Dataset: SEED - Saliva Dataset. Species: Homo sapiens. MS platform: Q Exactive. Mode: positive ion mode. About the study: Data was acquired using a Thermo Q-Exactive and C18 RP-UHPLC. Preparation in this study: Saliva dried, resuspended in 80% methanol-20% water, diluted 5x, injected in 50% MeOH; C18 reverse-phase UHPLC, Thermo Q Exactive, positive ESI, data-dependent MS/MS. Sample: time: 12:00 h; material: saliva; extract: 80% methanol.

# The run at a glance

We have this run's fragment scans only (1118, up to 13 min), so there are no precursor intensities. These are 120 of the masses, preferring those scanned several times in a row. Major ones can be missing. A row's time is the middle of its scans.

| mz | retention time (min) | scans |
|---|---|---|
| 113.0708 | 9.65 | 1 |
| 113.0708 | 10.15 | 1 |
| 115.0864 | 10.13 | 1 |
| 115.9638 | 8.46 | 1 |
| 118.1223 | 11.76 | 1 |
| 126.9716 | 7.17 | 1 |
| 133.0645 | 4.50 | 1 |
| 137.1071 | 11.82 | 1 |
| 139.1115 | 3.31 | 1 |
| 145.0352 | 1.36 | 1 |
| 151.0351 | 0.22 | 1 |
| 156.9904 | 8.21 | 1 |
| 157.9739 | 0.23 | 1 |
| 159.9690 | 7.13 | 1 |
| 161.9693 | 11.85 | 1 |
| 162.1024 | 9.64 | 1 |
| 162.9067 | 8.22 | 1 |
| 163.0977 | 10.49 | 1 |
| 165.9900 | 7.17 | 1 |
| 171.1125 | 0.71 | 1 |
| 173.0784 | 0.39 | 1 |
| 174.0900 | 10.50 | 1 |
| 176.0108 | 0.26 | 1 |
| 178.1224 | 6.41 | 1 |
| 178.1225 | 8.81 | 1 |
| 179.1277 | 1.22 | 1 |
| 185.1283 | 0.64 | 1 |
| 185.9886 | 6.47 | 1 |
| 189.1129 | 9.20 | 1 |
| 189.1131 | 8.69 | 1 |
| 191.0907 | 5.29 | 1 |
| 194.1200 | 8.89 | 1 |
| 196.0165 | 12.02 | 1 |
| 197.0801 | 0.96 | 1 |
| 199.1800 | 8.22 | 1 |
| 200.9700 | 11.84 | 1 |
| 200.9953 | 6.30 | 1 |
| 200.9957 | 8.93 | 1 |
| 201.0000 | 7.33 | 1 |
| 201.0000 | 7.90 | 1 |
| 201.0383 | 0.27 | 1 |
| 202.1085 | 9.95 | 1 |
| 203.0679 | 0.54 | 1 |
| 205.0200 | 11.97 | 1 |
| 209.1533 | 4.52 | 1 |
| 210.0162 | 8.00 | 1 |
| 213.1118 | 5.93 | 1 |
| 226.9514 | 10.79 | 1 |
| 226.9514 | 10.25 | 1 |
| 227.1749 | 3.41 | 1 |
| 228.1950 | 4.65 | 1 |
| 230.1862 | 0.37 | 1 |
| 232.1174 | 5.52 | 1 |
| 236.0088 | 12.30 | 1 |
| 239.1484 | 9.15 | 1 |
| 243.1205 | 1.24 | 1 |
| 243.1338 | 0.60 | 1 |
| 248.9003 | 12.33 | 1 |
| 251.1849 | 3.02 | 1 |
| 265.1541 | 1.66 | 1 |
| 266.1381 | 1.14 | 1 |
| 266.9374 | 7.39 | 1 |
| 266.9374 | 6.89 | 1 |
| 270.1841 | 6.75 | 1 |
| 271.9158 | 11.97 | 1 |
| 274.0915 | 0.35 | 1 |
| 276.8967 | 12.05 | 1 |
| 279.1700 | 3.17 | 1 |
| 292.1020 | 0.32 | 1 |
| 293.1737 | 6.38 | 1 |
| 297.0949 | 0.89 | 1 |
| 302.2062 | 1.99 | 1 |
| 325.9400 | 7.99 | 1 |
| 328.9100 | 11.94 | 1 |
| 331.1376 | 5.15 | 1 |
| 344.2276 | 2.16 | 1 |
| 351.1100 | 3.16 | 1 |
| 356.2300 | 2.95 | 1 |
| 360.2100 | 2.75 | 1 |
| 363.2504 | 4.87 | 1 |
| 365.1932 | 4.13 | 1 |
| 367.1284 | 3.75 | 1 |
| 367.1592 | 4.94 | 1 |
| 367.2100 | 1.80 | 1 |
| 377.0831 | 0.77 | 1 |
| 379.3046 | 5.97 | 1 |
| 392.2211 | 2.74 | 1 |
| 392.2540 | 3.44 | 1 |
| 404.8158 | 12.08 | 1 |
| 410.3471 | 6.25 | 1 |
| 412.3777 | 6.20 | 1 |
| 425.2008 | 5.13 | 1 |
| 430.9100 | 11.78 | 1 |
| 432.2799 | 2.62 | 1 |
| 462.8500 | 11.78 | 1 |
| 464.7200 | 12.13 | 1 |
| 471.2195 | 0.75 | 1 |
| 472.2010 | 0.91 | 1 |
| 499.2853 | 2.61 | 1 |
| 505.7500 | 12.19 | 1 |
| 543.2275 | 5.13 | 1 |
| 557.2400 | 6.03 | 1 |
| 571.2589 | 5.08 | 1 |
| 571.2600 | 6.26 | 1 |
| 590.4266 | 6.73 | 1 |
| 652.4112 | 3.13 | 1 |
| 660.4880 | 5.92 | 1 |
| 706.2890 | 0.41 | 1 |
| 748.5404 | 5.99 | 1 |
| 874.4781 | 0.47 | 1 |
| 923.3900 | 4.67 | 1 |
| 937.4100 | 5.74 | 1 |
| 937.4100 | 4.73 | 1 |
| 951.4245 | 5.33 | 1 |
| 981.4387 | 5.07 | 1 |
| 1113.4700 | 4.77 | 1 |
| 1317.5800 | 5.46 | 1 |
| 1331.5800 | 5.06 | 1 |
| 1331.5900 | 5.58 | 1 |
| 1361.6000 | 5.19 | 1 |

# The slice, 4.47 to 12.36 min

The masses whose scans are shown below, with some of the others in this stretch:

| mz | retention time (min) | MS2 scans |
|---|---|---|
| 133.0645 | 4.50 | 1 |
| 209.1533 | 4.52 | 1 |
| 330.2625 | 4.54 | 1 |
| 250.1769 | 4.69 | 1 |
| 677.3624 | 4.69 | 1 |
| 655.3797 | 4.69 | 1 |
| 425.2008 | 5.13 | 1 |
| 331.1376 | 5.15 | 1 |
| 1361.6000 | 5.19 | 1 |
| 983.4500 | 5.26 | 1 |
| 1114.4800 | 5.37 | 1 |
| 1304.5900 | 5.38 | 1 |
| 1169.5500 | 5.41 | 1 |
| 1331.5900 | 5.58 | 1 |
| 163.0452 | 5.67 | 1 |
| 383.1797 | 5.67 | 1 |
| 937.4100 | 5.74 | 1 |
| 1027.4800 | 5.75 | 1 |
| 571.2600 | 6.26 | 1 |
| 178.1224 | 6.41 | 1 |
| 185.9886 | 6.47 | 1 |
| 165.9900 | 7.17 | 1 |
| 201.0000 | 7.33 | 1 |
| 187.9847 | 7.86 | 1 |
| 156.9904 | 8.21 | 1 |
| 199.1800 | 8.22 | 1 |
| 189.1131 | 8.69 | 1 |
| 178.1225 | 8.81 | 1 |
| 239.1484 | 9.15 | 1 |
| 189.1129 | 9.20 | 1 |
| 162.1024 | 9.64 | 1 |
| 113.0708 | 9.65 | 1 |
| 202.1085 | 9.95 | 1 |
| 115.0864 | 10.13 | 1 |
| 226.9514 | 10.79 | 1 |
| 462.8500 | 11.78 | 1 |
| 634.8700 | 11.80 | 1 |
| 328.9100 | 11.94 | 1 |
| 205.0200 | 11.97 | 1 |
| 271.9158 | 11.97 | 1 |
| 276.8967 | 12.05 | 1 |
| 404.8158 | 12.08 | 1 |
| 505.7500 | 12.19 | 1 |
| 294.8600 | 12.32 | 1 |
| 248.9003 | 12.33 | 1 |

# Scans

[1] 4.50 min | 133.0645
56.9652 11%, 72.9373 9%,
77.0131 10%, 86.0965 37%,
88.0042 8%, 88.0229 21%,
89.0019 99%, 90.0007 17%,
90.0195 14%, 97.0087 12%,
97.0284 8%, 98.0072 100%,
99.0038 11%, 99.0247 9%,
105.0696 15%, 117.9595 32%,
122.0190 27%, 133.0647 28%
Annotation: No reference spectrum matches. No confident formula. Mass differences fit CO to 105.0696. Fragments with one fitting formula: 105.0696 C8H9+, 86.0965 C5H12N+. Commonly read as 86.0965 (leucine or isoleucine immonium), though other structures fit.

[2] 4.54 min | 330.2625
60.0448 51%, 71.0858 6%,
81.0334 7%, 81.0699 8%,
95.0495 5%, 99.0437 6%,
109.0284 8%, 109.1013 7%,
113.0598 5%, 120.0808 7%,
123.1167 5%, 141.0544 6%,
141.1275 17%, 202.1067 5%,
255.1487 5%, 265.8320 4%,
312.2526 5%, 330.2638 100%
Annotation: C18H36NO4+; most likely C18H35NO4 as [M+H]+. No structure assigned.
Fragment ions:
- 60.0448 C2H6NO+
- 71.0858 C5H11+
- 81.0334 C5H5O+
- 81.0699 C6H9+
- 95.0495 C6H7O+
- 99.0437 C5H7O2+
- 109.0284 C6H5O2+
- 109.1013 C8H13+
- 113.0598 C6H9O2+
- 120.0808 C8H10N+
- 123.1167 C9H15+
- 141.0544 C7H9O3+
- 141.1275 C9H17O+
- 202.1067 C9H16NO4+
- 312.2526 C18H34NO3+ (H2O lost)
- 330.2638 C18H36NO4+ precursor

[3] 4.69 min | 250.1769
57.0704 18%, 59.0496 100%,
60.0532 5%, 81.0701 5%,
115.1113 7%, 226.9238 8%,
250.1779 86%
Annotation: C13H25NNaO2+; most likely C13H25NO2 as [M+Na]+. No structure assigned. This ion alone may not settle the call.
Fragment ions:
- 57.0704 C4H9+
- 59.0496 C3H7O+
- 81.0701 C6H9+
- 115.1113 C7H15O+
- 250.1779 C13H25NNaO2+ precursor

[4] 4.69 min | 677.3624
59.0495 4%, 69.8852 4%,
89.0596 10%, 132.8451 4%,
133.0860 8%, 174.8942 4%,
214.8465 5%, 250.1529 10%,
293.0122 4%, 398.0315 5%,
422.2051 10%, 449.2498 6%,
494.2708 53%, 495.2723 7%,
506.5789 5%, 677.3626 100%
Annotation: Best ion formula, uncertain: C34H50N6NaO7+.
Fragment ions:
- 59.0495 C3H7O+
- 250.1529 C11H21N3NaO2+
- 293.0122 C8H6N4NaO7+
- 677.3626 C34H50N6NaO7+ precursor

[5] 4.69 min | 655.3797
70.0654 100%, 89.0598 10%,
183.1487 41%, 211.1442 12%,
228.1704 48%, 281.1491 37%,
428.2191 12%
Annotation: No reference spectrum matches. No confident formula. Fragments with one fitting formula: 89.0598 C4H9O2+, 70.0654 C4H8N+. Commonly read as 70.0654 (proline immonium), though other structures fit.

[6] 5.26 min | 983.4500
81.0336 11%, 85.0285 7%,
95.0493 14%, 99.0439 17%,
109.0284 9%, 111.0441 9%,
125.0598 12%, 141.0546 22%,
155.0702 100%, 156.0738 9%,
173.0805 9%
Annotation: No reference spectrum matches. No confident formula. Fragments with one fitting formula: 155.0702 C8H11O3+, 141.0546 C7H9O3+, 125.0598 C7H9O2+, 111.0441 C6H7O2+, 109.0284 C6H5O2+, 99.0439 C5H7O2+, 95.0493 C6H7O+, 85.0285 C4H5O2+, 81.0336 C5H5O+.

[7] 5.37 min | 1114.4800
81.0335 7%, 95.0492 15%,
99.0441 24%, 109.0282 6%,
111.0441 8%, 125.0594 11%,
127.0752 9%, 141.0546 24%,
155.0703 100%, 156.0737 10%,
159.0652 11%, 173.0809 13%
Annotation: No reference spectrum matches. No confident formula. Fragments with one fitting formula: 173.0809 C8H13O4+, 159.0652 C7H11O4+, 155.0703 C8H11O3+, 141.0546 C7H9O3+, 127.0752 C7H11O2+, 111.0441 C6H7O2+, 109.0282 C6H5O2+, 99.0441 C5H7O2+, 95.0492 C6H7O+, 81.0335 C5H5O+.

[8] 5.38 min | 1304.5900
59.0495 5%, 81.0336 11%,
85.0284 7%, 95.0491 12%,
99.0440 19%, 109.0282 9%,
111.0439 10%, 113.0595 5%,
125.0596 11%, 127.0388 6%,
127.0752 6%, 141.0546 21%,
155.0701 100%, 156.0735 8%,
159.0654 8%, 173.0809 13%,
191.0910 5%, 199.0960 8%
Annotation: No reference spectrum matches. No confident formula. Fragments with one fitting formula: 159.0654 C7H11O4+, 155.0701 C8H11O3+, 141.0546 C7H9O3+, 127.0752 C7H11O2+, 127.0388 C6H7O3+, 125.0596 C7H9O2+, 113.0595 C6H9O2+, 111.0439 C6H7O2+, 109.0282 C6H5O2+, 99.0440 C5H7O2+, 95.0491 C6H7O+, 85.0284 C4H5O2+, 81.0336 C5H5O+, 59.0495 C3H7O+.

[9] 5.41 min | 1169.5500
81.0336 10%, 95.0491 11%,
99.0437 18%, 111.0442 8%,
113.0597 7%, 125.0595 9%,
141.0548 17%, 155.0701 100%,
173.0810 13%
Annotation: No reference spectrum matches. No confident formula. Fragments with one fitting formula: 155.0701 C8H11O3+, 141.0548 C7H9O3+, 125.0595 C7H9O2+, 113.0597 C6H9O2+, 111.0442 C6H7O2+, 95.0491 C6H7O+, 81.0336 C5H5O+.

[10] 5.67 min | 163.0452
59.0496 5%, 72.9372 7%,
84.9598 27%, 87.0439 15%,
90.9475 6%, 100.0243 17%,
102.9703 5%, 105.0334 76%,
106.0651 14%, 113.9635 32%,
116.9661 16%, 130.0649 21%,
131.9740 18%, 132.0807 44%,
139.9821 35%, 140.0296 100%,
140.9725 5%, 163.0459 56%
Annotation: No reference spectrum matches. No confident formula. Fragments with one fitting formula: 130.0649 C9H8N+. Commonly read as 130.0649 (indole methylene), though other structures fit.

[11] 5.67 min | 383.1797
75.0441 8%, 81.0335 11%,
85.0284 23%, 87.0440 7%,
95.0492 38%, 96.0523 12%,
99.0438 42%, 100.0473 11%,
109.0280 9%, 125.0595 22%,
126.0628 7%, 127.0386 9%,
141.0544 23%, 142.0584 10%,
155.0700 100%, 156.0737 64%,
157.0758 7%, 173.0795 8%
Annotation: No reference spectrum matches. No confident formula. Fragments with one fitting formula: 155.0700 C8H11O3+, 141.0544 C7H9O3+, 125.0595 C7H9O2+, 95.0492 C6H7O+, 87.0440 C4H7O2+, 85.0284 C4H5O2+, 81.0335 C5H5O+, 75.0441 C3H7O2+.

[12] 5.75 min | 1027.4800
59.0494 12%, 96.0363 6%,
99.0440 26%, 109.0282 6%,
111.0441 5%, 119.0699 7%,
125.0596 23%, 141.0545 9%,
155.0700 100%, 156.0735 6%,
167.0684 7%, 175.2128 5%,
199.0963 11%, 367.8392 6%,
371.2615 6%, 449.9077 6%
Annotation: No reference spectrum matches. No confident formula. Fragments with one fitting formula: 141.0545 C7H9O3+, 125.0596 C7H9O2+, 119.0699 C5H11O3+, 111.0441 C6H7O2+, 109.0282 C6H5O2+, 99.0440 C5H7O2+, 59.0494 C3H7O+.

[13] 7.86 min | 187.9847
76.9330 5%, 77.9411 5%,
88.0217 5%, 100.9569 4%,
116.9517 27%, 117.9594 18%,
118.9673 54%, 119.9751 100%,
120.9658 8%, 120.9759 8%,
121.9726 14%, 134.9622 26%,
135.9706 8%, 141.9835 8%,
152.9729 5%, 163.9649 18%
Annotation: Likely inorganic or metal-containing ion.

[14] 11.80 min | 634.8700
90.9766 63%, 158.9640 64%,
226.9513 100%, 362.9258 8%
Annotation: Likely inorganic or metal-containing ion.

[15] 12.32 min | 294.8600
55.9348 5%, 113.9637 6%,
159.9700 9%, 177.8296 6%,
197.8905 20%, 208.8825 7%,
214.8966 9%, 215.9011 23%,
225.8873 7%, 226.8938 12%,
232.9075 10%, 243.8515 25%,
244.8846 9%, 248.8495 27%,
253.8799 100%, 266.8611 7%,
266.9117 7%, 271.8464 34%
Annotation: Likely inorganic or metal-containing ion.

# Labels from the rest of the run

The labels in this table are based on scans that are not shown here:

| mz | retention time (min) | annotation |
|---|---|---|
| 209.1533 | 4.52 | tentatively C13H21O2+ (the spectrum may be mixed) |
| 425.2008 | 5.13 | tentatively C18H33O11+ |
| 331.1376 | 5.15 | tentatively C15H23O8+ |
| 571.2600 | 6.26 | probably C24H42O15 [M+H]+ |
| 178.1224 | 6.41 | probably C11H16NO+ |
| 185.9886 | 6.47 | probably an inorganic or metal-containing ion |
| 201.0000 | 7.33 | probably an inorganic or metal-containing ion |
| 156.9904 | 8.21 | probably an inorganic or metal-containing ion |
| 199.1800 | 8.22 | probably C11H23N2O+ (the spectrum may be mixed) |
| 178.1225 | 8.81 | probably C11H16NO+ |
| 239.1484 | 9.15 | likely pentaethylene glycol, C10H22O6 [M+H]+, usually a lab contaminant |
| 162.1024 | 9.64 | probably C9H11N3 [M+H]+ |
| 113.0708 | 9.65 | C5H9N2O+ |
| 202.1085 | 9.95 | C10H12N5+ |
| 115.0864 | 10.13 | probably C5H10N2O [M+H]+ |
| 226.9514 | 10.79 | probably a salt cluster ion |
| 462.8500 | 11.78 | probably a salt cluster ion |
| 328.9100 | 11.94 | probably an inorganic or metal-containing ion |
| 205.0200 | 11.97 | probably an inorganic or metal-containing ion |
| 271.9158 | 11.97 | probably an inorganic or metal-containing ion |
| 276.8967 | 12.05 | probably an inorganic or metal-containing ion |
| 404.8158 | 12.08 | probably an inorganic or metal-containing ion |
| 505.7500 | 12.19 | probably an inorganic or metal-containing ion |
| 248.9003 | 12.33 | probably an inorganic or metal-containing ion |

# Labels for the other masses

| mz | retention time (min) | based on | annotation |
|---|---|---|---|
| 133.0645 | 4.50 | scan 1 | not assigned |
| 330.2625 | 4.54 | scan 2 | probably C18H35NO4 [M+H]+ |
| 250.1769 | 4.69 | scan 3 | probably C13H25NO2 [M+Na]+ |
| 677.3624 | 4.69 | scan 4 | tentatively C34H50N6NaO7+ |
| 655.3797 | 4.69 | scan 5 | not assigned |
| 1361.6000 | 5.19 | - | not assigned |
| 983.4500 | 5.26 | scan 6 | not assigned |
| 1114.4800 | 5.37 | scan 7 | not assigned |
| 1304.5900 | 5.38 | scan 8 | not assigned |
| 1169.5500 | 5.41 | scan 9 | not assigned |
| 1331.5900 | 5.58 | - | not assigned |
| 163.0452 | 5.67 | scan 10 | not assigned |
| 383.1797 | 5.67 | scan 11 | not assigned |
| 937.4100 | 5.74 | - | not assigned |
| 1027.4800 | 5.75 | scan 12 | not assigned |
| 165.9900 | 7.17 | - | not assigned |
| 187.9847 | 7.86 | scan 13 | probably an inorganic or metal-containing ion |
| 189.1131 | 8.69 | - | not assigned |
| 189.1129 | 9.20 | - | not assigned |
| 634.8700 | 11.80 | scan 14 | probably an inorganic or metal-containing ion |
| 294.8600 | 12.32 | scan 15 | probably an inorganic or metal-containing ion |